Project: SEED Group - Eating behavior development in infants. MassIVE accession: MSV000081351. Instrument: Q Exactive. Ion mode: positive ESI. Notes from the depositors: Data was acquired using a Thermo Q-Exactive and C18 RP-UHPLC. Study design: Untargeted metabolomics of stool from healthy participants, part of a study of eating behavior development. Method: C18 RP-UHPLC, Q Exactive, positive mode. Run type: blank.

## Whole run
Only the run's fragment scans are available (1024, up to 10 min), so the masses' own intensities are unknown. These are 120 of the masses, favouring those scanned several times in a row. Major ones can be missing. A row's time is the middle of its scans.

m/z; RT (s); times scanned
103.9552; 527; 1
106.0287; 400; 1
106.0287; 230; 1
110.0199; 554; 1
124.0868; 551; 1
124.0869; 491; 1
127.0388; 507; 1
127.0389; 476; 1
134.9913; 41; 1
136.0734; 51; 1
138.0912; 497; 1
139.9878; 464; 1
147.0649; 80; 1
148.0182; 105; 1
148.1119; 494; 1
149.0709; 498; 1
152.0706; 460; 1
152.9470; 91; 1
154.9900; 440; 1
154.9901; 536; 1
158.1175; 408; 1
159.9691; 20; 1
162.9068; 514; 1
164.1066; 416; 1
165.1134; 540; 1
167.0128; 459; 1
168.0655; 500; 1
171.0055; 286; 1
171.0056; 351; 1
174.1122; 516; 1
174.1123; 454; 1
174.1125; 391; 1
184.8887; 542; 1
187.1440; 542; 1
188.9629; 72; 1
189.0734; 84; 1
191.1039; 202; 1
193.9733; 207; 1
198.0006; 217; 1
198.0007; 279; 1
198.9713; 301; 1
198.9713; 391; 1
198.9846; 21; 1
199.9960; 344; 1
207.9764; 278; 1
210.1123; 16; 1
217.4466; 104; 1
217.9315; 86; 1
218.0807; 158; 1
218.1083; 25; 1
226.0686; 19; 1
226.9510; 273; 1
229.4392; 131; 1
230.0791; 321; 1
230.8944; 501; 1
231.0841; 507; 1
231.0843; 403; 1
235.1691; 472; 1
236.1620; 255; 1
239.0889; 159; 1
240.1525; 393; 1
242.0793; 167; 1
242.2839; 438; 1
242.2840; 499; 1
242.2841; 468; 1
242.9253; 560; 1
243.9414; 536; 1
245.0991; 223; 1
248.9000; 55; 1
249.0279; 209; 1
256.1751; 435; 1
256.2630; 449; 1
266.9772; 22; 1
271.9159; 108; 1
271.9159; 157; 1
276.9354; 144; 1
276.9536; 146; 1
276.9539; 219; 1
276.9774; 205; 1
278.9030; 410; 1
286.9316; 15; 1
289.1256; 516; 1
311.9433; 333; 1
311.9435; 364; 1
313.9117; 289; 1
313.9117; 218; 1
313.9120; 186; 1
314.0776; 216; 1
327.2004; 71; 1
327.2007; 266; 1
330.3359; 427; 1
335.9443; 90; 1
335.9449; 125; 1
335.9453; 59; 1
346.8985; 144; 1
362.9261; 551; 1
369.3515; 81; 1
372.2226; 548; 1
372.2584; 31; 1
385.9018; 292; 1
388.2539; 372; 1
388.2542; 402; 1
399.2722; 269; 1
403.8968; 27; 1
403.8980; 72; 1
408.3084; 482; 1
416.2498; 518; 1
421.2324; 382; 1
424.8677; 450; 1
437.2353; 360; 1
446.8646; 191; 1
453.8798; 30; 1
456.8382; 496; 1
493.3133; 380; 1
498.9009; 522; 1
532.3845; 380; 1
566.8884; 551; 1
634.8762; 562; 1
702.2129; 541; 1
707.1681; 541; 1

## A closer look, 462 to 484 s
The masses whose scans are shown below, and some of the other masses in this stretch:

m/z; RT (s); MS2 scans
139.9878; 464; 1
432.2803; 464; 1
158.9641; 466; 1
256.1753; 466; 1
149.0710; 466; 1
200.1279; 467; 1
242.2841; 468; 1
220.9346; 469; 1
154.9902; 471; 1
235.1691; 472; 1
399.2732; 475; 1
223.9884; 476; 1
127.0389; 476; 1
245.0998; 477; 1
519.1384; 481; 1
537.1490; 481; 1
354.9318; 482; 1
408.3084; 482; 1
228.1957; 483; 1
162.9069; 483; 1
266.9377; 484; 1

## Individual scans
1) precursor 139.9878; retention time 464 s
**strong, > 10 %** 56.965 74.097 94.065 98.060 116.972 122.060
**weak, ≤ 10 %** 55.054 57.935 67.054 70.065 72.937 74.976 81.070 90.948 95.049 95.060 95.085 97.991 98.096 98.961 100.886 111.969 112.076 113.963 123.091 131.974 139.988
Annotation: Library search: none. No formula scored well.

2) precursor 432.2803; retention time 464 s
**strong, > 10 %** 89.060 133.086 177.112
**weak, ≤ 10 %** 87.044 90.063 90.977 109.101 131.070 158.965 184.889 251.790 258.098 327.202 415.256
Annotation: Likely Nonaethylene glycol, OCCOCCOCCOCCOCCOCCOCCOCCOCCO (C18H38O10, [M+NH4]+). (p = 0.87).
Peak formulas, by exact mass: 89.060 C4H9O2+ from *CCOCCO; 133.086 C6H13O3+ from *CCOCCOCCO; 177.112 C8H17O4+ from *CCOCCOCCOCCO; 415.256 C18H39O10+ (loss of NH3)
Chance of each structure for C18H38O10 [M+NH4]+: Nonaethylene glycol, OCCOCCOCCOCCOCCOCCOCCOCCOCCO, p=87%; none of these, p=13%

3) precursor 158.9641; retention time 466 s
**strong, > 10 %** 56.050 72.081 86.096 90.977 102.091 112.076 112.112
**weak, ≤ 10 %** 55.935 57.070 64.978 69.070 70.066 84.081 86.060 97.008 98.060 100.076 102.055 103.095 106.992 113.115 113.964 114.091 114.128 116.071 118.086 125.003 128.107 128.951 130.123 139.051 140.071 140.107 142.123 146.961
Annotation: Reads as salt cluster ion. This scan alone may not settle the call. (p = 0.78)

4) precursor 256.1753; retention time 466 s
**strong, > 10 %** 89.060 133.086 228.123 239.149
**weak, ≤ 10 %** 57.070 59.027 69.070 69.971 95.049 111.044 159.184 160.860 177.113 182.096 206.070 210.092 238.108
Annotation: [M+NH4]+ of C10H22O6; probably pentaethylene glycol, OCCOCCOCCOCCOCCO or a near isomer. (p = 0.72). Class: Organooxygen compounds.
Peak formulas, by exact mass: 57.070 C4H9+; 89.060 C4H9O2+; 111.044 C6H7O2+; 133.086 C6H13O3+; 177.113 C8H17O4+; 239.149 C10H23O6+ (loss of NH3)
Chance of each structure for C10H22O6 [M+NH4]+: pentaethylene glycol, OCCOCCOCCOCCOCCO, p=44%; none of these, p=56%

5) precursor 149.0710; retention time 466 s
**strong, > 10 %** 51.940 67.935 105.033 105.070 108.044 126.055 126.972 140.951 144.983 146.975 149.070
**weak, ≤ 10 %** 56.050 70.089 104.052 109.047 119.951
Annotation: Ion formula probably C8H9N2O+. This spectrum alone may not be enough to confirm it. Much of the strong signal is not assigned to this ion.

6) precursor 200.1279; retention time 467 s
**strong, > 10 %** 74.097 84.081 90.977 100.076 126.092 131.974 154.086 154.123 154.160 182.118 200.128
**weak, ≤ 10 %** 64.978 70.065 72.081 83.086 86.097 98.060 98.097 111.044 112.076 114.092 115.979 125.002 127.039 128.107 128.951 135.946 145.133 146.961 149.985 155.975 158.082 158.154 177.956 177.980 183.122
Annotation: The ion is C10H18NO3+. (p = 0.99).
Peak formulas, by exact mass: 70.065 C4H8N+ (loss of C6H10O3); 72.081 C4H10N+ (loss of C6H8O3); 74.097 C4H12N+ (loss of C6H6O3); 83.086 C6H11+ (loss of C4H7NO3); 84.081 C5H10N+ (loss of C5H8O3); 86.097 C5H12N+ (loss of C5H6O3); 98.060 C5H8NO+ (loss of C5H10O2); 98.097 C6H12N+ (loss of C4H6O3); 100.076 C5H10NO+ (loss of C5H8O2); 111.044 C6H7O2+ (loss of C4H11NO); 112.076 C6H10NO+ (loss of C4H8O2); 114.092 C6H12NO+ (loss of C4H6O2); 126.092 C7H12NO+ (loss of C3H6O2); 127.039 C6H7O3+ (loss of C4H11N); 128.107 C7H14NO+ (loss of C3H4O2); 154.086 C8H12NO2+ (loss of C2H6O); 154.123 C9H16NO+ (loss of CH2O2); 158.082 C7H12NO3+ (loss of C3H6); 182.118 C10H16NO2+ (loss of H2O); 200.128 C10H18NO3+ precursor

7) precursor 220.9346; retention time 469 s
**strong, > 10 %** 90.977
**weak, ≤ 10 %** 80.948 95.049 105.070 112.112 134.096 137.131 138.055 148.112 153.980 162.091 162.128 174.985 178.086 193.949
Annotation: Reads as inorganic or metal-containing ion. This scan alone may not settle the call. (p = 0.78)

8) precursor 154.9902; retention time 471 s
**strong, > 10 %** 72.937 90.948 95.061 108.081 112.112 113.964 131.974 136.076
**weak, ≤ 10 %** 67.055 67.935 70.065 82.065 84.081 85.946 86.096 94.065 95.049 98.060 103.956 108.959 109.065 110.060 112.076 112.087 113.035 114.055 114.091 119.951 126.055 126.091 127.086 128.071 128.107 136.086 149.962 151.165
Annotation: Likely iron adduct ion: FeC4H7N2O+. (p = 0.95)

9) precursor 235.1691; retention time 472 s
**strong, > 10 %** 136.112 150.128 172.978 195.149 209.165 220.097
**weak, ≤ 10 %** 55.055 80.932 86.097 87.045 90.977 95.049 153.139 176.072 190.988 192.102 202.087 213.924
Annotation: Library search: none. No formula scored well. By mass alone: 95.049 C6H7O+, 87.045 C4H7O2+, 86.097 C5H12N+, 55.055 C4H7+.

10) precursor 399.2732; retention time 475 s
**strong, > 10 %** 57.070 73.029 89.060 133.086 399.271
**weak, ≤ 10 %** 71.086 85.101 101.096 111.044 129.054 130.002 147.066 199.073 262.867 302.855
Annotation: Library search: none. Candidate ion formulas, none certain: C22H39O6+, score 0.83. If right, neutral C22H38O6, [M+H]+. If C22H39O6+: fragment formulas: 147.066 C6H11O4+, 129.054 C6H9O3+, 111.044 C6H7O2+, 101.096 C6H13O+, 85.101 C6H13+, 73.029 C3H5O2+, 71.086 C5H11+, 57.070 C4H9+.

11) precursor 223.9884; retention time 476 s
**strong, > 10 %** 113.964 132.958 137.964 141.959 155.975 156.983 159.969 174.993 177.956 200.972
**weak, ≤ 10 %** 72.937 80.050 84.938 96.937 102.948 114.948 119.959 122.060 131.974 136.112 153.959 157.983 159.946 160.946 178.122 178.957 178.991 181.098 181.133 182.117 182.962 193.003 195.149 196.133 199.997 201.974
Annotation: Reads as inorganic or metal-containing ion. (p = 0.80)

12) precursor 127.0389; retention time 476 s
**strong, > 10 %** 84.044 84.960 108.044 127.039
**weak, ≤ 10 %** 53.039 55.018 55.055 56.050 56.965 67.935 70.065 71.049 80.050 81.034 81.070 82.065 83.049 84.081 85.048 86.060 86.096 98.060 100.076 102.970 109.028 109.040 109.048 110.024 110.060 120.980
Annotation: The ion is C6H7O3+.

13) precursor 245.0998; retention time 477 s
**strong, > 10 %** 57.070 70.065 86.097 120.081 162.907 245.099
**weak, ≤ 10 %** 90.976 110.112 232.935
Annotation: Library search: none. No formula scored well. By mass alone: 120.081 C8H10N+, 86.097 C5H12N+, 70.065 C4H8N+, 57.070 C4H9+. Possible markers: 120.081 (phenylalanine immonium), 86.097 (leucine or isoleucine immonium), 70.065 (proline immonium).

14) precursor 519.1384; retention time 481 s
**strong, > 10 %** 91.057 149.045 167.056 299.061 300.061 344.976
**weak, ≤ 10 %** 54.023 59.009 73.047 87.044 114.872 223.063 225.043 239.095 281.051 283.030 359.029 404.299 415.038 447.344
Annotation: Reads as siloxane background ion. (p = 0.95)

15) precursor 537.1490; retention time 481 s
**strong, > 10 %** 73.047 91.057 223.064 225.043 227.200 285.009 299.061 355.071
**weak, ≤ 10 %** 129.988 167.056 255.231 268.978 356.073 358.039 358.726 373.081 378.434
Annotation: Reads as siloxane background ion. (p = 0.95)

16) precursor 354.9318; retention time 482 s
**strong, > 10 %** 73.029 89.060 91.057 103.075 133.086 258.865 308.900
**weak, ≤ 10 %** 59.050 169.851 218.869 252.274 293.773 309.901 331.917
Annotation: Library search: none. No formula scored well. By mass alone: 103.075 C5H11O2+, 89.060 C4H9O2+, 73.029 C3H5O2+, 59.050 C3H7O+. Possible markers: 89.060 (polyethylene glycol unit).

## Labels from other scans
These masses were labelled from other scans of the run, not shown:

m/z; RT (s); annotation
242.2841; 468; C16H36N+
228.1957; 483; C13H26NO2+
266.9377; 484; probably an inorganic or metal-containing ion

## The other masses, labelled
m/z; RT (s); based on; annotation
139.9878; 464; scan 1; unknown
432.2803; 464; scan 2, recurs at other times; likely Nonaethylene glycol, C18H38O10 [M+NH4]+, usually a lab contaminant (perhaps background, or a peak's tail)
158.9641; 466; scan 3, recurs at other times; probably a salt cluster ion (perhaps background, or a peak's tail)
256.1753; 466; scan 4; likely pentaethylene glycol or an isomer, C10H22O6 [M+NH4]+, usually a lab contaminant
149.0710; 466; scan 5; tentatively C8H9N2O+ (the spectrum may be mixed)
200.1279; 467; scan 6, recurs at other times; C10H18NO3+ (perhaps background, or a peak's tail)
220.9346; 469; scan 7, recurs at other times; probably an inorganic or metal-containing ion (perhaps background, or a peak's tail)
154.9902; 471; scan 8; probably an iron adduct ion
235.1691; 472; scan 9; unknown
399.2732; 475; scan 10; unknown
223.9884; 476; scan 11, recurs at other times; probably an inorganic or metal-containing ion (perhaps background, or a peak's tail)
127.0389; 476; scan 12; probably C6H7O3+
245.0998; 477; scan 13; unknown
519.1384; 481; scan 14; probably a siloxane background ion
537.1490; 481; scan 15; probably a siloxane background ion
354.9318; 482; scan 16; unknown
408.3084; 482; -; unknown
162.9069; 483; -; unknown